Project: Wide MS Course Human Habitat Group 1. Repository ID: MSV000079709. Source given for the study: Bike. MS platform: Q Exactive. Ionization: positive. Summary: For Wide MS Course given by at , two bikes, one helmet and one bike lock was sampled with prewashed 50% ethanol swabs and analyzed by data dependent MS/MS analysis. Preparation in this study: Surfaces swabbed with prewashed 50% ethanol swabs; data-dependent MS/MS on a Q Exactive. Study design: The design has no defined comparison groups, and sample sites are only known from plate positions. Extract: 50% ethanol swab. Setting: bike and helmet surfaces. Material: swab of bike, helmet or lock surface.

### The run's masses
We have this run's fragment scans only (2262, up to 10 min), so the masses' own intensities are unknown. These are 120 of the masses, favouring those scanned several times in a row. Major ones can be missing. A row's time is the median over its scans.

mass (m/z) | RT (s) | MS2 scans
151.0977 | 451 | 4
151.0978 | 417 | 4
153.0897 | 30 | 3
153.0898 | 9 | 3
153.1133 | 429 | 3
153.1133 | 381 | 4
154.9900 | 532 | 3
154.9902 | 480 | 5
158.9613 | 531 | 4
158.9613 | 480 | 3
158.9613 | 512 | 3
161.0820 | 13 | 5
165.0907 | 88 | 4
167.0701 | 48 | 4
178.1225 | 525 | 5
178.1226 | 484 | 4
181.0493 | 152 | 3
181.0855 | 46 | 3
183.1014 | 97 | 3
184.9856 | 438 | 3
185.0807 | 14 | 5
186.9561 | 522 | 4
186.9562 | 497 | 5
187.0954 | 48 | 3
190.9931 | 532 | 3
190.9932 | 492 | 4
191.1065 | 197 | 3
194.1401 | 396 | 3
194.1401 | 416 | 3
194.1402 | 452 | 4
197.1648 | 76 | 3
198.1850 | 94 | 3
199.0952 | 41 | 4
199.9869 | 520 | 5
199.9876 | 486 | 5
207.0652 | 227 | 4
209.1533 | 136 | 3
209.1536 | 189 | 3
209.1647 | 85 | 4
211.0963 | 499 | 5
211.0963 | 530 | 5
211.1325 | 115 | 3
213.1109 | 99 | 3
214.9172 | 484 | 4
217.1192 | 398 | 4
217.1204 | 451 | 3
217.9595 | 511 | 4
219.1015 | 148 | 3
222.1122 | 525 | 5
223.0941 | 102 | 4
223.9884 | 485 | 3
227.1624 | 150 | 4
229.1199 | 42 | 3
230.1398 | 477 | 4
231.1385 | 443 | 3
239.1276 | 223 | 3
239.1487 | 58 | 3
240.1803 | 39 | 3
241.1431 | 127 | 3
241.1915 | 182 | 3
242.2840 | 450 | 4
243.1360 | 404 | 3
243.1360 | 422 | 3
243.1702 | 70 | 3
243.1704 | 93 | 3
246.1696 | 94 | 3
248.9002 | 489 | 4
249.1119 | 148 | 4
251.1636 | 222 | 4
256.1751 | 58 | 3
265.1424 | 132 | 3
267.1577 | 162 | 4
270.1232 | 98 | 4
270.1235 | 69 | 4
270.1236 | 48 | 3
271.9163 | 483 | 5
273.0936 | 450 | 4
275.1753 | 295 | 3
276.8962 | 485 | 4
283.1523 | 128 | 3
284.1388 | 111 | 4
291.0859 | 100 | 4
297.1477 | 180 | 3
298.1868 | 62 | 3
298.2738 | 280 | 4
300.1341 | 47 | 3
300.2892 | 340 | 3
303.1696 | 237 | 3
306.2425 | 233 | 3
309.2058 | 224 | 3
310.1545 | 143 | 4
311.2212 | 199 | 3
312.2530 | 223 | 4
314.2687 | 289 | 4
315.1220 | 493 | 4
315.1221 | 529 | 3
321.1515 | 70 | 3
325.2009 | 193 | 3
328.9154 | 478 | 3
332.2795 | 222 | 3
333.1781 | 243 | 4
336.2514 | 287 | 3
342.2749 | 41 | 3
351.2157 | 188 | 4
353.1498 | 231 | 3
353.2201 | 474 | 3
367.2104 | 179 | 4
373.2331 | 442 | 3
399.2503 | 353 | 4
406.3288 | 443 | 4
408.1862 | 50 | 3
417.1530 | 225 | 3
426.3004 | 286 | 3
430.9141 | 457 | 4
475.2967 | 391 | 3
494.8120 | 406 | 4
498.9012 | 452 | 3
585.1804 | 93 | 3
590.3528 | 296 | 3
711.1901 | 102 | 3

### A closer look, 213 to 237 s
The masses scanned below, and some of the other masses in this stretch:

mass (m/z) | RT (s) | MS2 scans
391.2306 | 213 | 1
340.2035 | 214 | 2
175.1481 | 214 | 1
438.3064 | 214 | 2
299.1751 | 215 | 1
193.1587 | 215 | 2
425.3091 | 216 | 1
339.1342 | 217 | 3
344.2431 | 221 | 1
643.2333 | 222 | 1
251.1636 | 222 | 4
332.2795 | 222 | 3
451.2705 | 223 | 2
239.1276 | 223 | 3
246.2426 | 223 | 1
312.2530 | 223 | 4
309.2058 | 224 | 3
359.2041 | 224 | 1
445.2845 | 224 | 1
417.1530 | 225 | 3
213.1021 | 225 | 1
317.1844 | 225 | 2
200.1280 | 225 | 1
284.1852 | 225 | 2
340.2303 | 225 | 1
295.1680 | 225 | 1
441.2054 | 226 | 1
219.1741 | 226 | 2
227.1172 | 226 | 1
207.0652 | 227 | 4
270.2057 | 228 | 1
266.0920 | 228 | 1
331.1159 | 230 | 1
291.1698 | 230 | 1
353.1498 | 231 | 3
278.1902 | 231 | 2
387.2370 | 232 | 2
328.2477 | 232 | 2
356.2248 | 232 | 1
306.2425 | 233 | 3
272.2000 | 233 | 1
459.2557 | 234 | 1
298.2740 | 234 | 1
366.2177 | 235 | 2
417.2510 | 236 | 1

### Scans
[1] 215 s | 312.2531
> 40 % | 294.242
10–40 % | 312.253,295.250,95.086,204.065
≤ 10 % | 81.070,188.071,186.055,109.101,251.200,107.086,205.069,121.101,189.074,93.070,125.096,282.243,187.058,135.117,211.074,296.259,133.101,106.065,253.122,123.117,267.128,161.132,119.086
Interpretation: The ion is C18H34NO3+. A better scan would help confirm this. Confidence 0.96.
Assigned peaks:
81.070 C6H9+
93.070 C7H9+
95.086 C7H11+
106.065 C7H8N+
107.086 C8H11+
109.101 C8H13+
119.086 C9H11+
121.101 C9H13+ loss of C9H21NO3
123.117 C9H15+ loss of C9H19NO3
125.096 C8H13O+ loss of C10H21NO2
133.101 C10H13+
135.117 C10H15+ loss of C8H19NO3
161.132 C12H17+
251.200 C16H27O2+ loss of C2H7NO
282.243 C17H32NO2+ loss of CH2O
294.242 C18H32NO2+ loss of H2O
312.253 precursor

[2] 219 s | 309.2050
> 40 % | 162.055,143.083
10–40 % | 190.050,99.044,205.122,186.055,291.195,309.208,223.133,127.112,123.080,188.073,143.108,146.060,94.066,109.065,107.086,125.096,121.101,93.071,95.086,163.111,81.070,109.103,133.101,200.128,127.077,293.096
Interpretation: The ion is C18H29O4+. A better scan would help confirm this.

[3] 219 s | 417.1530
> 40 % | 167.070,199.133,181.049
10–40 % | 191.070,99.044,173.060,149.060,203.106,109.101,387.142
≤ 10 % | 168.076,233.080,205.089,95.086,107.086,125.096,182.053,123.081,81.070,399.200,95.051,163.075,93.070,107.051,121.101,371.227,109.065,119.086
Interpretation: Ion formula probably C22H25O8+. A better scan would help confirm this. Confidence 0.85.
Assigned peaks:
81.070 C6H9+
93.070 C7H9+
95.086 C7H11+
99.044 C5H7O2+
107.086 C8H11+
109.065 C7H9O+
109.101 C8H13+
119.086 C9H11+
121.101 C9H13+
123.081 C8H11O+
125.096 C8H13O+
149.060 C9H9O2+
163.075 C10H11O2+
167.070 C9H11O3+
173.060 C11H9O2+
181.049 C9H9O4+
191.070 C11H11O3+
199.133 C11H19O3+
203.106 C13H15O2+
233.080 C13H13O4+ loss of C9H12O4
387.142 C21H23O7+ loss of CH2O

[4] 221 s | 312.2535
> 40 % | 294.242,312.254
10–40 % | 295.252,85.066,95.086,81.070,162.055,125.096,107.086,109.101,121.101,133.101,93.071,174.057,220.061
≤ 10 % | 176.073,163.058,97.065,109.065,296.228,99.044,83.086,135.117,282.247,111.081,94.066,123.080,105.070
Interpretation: The ion is C18H34NO3+. A better scan would help confirm this. Confidence 0.96.
Assigned peaks:
81.070 C6H9+
83.086 C6H11+
94.066 C6H8N+
95.086 C7H11+
97.065 C6H9O+
99.044 C5H7O2+
105.070 C8H9+
107.086 C8H11+
109.065 C7H9O+
109.101 C8H13+
111.081 C7H11O+
121.101 C9H13+ loss of C9H21NO3
123.080 C8H11O+ loss of C10H23NO2
125.096 C8H13O+ loss of C10H21NO2
133.101 C10H13+
135.117 C10H15+ loss of C8H19NO3
294.242 C18H32NO2+ loss of H2O
312.254 precursor

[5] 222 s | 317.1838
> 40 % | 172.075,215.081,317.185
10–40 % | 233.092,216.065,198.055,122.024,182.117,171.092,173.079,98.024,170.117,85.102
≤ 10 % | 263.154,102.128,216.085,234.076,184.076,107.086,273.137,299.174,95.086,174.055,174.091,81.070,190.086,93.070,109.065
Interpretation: Ion formula probably C18H25N2O3+. Confidence 0.61.
Assigned peaks:
81.070 C6H9+
85.102 C6H13+
93.070 C7H9+
95.086 C7H11+
98.024 C4H4NO2+
102.128 C6H16N+
107.086 C8H11+
109.065 C7H9O+
122.024 C6H4NO2+ loss of C12H21NO
170.117 C9H16NO2+ loss of C9H9NO
171.092 C11H11N2+ loss of C7H14O3
172.075 C11H10NO+ loss of C7H15NO2
174.055 C10H8NO2+ loss of C8H17NO
174.091 C11H12NO+ loss of C7H13NO2
182.117 C10H16NO2+ loss of C8H9NO
184.076 C12H10NO+ loss of C6H15NO2
190.086 C11H12NO2+ loss of C7H13NO
215.081 C12H11N2O2+ loss of C6H14O
216.065 C12H10NO3+ loss of C6H15N
233.092 C12H13N2O3+ loss of C6H12
263.154 C18H19N2+ loss of 3 H2O
299.174 C18H23N2O2+ loss of H2O
317.185 precursor

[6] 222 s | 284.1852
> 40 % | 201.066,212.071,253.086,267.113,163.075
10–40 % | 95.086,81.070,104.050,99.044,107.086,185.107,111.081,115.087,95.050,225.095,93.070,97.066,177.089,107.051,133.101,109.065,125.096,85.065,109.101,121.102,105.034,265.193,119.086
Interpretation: Ion formula probably C15H26NO4+. Much of the strong signal is not assigned to this ion.

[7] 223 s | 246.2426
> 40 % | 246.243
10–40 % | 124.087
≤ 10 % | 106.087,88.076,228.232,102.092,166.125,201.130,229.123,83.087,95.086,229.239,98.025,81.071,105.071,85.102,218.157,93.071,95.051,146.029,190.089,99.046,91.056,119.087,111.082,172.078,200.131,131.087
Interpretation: The ion is C14H32NO2+. Confidence 0.97.
Assigned peaks:
95.086 C7H11+
228.232 C14H30NO+ loss of H2O
246.243 precursor

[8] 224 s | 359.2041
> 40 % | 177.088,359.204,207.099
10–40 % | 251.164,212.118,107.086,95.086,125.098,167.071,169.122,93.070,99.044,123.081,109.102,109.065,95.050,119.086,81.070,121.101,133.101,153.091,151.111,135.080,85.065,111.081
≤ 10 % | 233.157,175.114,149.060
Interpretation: Small ions: 169.122 C10H17O2+, 135.080 C9H11O+, 133.101 C10H13+, 123.081 C8H11O+, 121.101 C9H13+, 119.086 C9H11+, 111.081 C7H11O+, 109.102 C8H13+, 109.065 C7H9O+, 107.086 C8H11+, 99.044 C5H7O2+, 95.086 C7H11+, 95.050 C6H7O+, 93.070 C7H9+, 85.065 C5H9O+, 81.070 C6H9+. Formula candidates: C16H32NaO7+ 0.15.

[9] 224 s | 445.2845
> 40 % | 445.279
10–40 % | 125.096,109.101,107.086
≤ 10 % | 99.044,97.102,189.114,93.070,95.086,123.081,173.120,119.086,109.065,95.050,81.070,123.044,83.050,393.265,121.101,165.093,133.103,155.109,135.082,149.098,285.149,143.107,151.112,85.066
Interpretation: Formula candidates: C29H37N2O2+ 0.80. If right, neutral C29H36N2O2, [M+H]+. Assuming C29H37N2O2+: assigned ions: 151.112 C10H15O+, 143.107 C8H15O2+, 125.096 C8H13O+, 123.081 C8H11O+, 123.044 C7H7O2+, 121.101 C9H13+, 119.086 C9H11+, 109.101 C8H13+, 109.065 C7H9O+, 107.086 C8H11+, 99.044 C5H7O2+, 97.102 C7H13+, 95.086 C7H11+, 95.050 C6H7O+, 93.070 C7H9+, 83.050 C5H7O+, 81.070 C6H9+.

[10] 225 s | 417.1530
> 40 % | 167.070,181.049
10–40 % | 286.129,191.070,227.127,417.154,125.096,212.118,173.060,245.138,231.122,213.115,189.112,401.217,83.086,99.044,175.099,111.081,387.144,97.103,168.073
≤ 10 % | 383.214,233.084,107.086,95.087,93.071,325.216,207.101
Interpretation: Ion formula probably C22H25O8+. A better scan would help confirm this. Confidence 0.90.
Assigned peaks:
83.086 C6H11+
99.044 C5H7O2+
107.086 C8H11+
111.081 C7H11O+
125.096 C8H13O+
167.070 C9H11O3+
173.060 C11H9O2+
181.049 C9H9O4+
189.112 C9H17O4+
191.070 C11H11O3+
207.101 C12H15O3+
227.127 C12H19O4+ loss of C10H6O4
231.122 C11H19O5+ loss of C11H6O3
387.144 C21H23O7+ loss of CH2O
417.154 precursor

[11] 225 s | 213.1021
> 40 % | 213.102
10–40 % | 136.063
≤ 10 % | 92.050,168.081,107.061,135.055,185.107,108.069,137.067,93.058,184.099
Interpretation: The ion is C13H13N2O+. Confidence 1.00.
Assigned peaks:
92.050 C6H6N+ loss of C7H7NO
107.061 C6H7N2+ loss of C7H6O
135.055 C7H7N2O+ loss of C6H6
136.063 C7H8N2O+•
168.081 C12H10N+ loss of CH3NO
185.107 C12H13N2+ loss of CO
213.102 precursor

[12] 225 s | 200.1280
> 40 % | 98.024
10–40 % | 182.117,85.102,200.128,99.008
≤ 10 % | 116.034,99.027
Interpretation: The ion is C10H18NO3+. Confidence 0.98.
Assigned peaks:
85.102 C6H13+ loss of C4H5NO3
98.024 C4H4NO2+ loss of C6H14O
99.008 C4H3O3+ loss of C6H15N
116.034 C4H6NO3+ loss of C6H12
182.117 C10H16NO2+ loss of H2O
200.128 precursor

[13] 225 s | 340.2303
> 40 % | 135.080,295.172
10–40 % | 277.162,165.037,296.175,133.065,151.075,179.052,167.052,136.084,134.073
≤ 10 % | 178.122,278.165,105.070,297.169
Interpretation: The ion is C19H34NO2S+. Confidence 0.91.
Assigned peaks:
105.070 C8H9+
133.065 C9H9O+
134.073 C9H10O+•
135.080 C9H11O+
151.075 C9H11O2+ loss of C10H23NS
165.037 C9H9OS+
167.052 C9H11OS+ loss of C10H23NO
178.122 C11H16NO+ loss of C8H18OS
179.052 C10H11OS+
277.162 C17H25OS+
295.172 C17H27O2S+ loss of C2H7N

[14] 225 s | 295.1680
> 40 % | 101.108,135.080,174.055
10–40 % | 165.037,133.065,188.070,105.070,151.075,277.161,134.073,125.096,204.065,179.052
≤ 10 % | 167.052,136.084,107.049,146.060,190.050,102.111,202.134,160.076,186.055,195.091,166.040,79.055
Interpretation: Small ions: 135.080 C9H11O+, 125.096 C8H13O+, 107.049 C7H7O+, 105.070 C8H9+, 101.108 C5H13N2+.

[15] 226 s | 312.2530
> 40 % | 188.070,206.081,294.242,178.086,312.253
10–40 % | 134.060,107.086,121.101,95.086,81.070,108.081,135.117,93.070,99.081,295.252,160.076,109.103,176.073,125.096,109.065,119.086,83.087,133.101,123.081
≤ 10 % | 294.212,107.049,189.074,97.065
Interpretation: Ion formula probably C18H34NO3+. Confidence 0.83.
Structure candidates for C18H30O3 [M+NH4]+, most likely first:
juvenile hormone I, CCC(=CCCC(C)=CC(=O)OC)CCC1OC1(C)CC: 0.14
other: 0.86
Assigned peaks:
81.070 C6H9+
93.070 C7H9+
95.086 C7H11+
97.065 C6H9O+
99.081 C6H11O+
107.049 C7H7O+
107.086 C8H11+
108.081 C7H10N+
109.065 C7H9O+
119.086 C9H11+
121.101 C9H13+ loss of C9H21NO3
123.081 C8H11O+ loss of C10H23NO2
125.096 C8H13O+ loss of C10H21NO2
133.101 C10H13+
134.060 C8H8NO+
135.117 C10H15+ loss of C8H19NO3
294.242 C18H32NO2+ loss of H2O
312.253 precursor

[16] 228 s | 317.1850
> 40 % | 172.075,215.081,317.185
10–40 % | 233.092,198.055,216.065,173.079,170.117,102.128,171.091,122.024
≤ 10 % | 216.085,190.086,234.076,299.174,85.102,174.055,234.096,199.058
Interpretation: Ion formula probably C18H25N2O3+. Confidence 0.61.
Assigned peaks:
85.102 C6H13+
102.128 C6H16N+
122.024 C6H4NO2+ loss of C12H21NO
170.117 C9H16NO2+ loss of C9H9NO
171.091 C11H11N2+ loss of C7H14O3
172.075 C11H10NO+ loss of C7H15NO2
174.055 C10H8NO2+ loss of C8H17NO
190.086 C11H12NO2+ loss of C7H13NO
215.081 C12H11N2O2+ loss of C6H14O
216.065 C12H10NO3+ loss of C6H15N
233.092 C12H13N2O3+ loss of C6H12
299.174 C18H23N2O2+ loss of H2O
317.185 precursor

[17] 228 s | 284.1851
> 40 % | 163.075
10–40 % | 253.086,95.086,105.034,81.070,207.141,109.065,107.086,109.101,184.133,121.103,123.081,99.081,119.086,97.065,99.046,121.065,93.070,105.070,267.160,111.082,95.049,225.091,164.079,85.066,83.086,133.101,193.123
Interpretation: Ion formula probably C15H26NO4+. Confidence 0.84.
Structure candidates for C15H22O4 [M+NH4]+, most likely first:
4,8-Dihydroxyeudesm-7(11)-en-12,8-olide, CC1=C2CC3C(C)(O)CCCC3(C)CC2(O)OC1=O: 0.14
other: 0.86
Assigned peaks:
81.070 C6H9+
83.086 C6H11+
93.070 C7H9+ loss of C8H17NO4
95.049 C6H7O+ loss of C9H19NO3
95.086 C7H11+ loss of C8H15NO4
97.065 C6H9O+ loss of C9H17NO3
99.081 C6H11O+ loss of C9H15NO3
105.034 C7H5O+
105.070 C8H9+ loss of C7H17NO4
107.086 C8H11+ loss of C7H15NO4
109.065 C7H9O+ loss of C8H17NO3
109.101 C8H13+ loss of C7H13NO4
119.086 C9H11+ loss of C6H15NO4
121.065 C8H9O+ loss of C7H17NO3
123.081 C8H11O+ loss of C7H15NO3
133.101 C10H13+ loss of C5H13NO4
184.133 C10H18NO2+ loss of C5H8O2
193.123 C12H17O2+ loss of C3H9NO2
267.160 C15H23O4+ loss of NH3

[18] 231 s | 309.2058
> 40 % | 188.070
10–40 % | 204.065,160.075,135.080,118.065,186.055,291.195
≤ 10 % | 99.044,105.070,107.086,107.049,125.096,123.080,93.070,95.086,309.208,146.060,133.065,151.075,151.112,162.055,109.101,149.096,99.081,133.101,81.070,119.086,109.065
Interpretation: Ion formula probably C18H29O4+. Much of the strong signal is not assigned to this ion.

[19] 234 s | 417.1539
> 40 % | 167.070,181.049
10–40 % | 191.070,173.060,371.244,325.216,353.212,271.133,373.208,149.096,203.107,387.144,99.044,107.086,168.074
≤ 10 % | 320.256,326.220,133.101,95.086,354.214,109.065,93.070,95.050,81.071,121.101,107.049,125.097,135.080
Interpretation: C22H25O8+; most likely C22H24O8 as [M+H]+. No structure assigned. Confidence 0.76.
Structure candidates, most likely first:
COc1cc(C2OCC3C(c4cc(OC)c5c(c4)OCO5)OCC23)cc(OC)c1O as [M+H]+: 0.07
COc1cc(C2OCC3C(c4cc(OC)c(O)c(OC)c4)OCC23)cc(C=O)c1O as [M+H]+: 0.04
Ciwujiatone, COc1cc(C(=O)C2COC(c3cc(OC)c(O)c(OC)c3)C2CO)cc(OC)c1O as [M+H-H2O]+: 0.04
1-Acetoxypinoresinol, COc1cc(C2OCC3(OC(C)=O)C(c4ccc(O)c(OC)c4)OCC23)ccc1O as [M+H]+: 0.04
other: 0.81
Assigned peaks:
81.071 C6H9+
93.070 C7H9+
95.050 C6H7O+
95.086 C7H11+
99.044 C5H7O2+
107.049 C7H7O+
107.086 C8H11+
109.065 C7H9O+
121.101 C9H13+
125.097 C8H13O+
133.101 C10H13+
135.080 C9H11O+
149.096 C10H13O+
167.070 C9H11O3+
173.060 C11H9O2+
181.049 C9H9O4+
191.070 C11H11O3+
203.107 C13H15O2+
271.133 C17H19O3+ loss of C5H6O5
387.144 C21H23O7+ loss of CH2O

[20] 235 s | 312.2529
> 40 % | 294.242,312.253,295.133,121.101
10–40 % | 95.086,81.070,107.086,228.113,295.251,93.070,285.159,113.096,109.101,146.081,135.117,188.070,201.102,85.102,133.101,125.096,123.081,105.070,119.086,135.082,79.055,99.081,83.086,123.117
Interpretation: The ion is C18H34NO3+. Confidence 1.00.
Assigned peaks:
79.055 C6H7+
81.070 C6H9+
83.086 C6H11+
85.102 C6H13+
93.070 C7H9+
95.086 C7H11+
99.081 C6H11O+
105.070 C8H9+
107.086 C8H11+
109.101 C8H13+
113.096 C7H13O+ loss of C11H21NO2
119.086 C9H11+
121.101 C9H13+ loss of C9H21NO3
123.081 C8H11O+ loss of C10H23NO2
123.117 C9H15+ loss of C9H19NO3
125.096 C8H13O+ loss of C10H21NO2
133.101 C10H13+
135.117 C10H15+ loss of C8H19NO3
294.242 C18H32NO2+ loss of H2O
312.253 precursor

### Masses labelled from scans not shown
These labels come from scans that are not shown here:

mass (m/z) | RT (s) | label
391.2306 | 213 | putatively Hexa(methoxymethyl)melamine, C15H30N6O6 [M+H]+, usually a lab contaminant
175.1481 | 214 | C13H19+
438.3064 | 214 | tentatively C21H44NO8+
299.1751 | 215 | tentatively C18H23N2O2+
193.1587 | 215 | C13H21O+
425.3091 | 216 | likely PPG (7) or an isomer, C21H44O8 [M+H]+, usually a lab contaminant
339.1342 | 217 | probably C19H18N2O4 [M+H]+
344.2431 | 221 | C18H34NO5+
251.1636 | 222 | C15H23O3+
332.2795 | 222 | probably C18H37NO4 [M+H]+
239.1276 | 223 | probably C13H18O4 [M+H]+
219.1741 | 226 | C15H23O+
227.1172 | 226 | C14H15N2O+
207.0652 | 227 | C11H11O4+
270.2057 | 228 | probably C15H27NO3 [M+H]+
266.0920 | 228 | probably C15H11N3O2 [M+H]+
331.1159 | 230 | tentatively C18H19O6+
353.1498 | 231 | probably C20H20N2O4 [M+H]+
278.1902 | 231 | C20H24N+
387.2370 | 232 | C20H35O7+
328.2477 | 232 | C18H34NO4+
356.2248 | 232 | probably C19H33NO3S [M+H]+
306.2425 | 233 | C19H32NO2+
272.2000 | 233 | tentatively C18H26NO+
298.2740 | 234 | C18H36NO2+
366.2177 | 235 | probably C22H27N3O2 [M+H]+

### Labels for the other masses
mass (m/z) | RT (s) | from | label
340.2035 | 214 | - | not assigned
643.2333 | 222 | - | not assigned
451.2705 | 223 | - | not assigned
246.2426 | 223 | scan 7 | C14H32NO2+
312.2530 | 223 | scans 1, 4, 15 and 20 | probably C18H34NO3+
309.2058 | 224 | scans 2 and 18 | probably C18H29O4+
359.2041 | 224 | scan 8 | not assigned
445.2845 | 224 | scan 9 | not assigned
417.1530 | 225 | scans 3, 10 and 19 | probably C22H24O8 [M+H]+
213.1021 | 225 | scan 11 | C13H13N2O+
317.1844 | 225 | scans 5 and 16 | tentatively C18H25N2O3+
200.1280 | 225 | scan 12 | C10H18NO3+
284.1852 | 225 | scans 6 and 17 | tentatively C15H26NO4+ (the spectrum may be mixed)
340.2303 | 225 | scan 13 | C19H34NO2S+
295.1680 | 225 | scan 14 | not assigned
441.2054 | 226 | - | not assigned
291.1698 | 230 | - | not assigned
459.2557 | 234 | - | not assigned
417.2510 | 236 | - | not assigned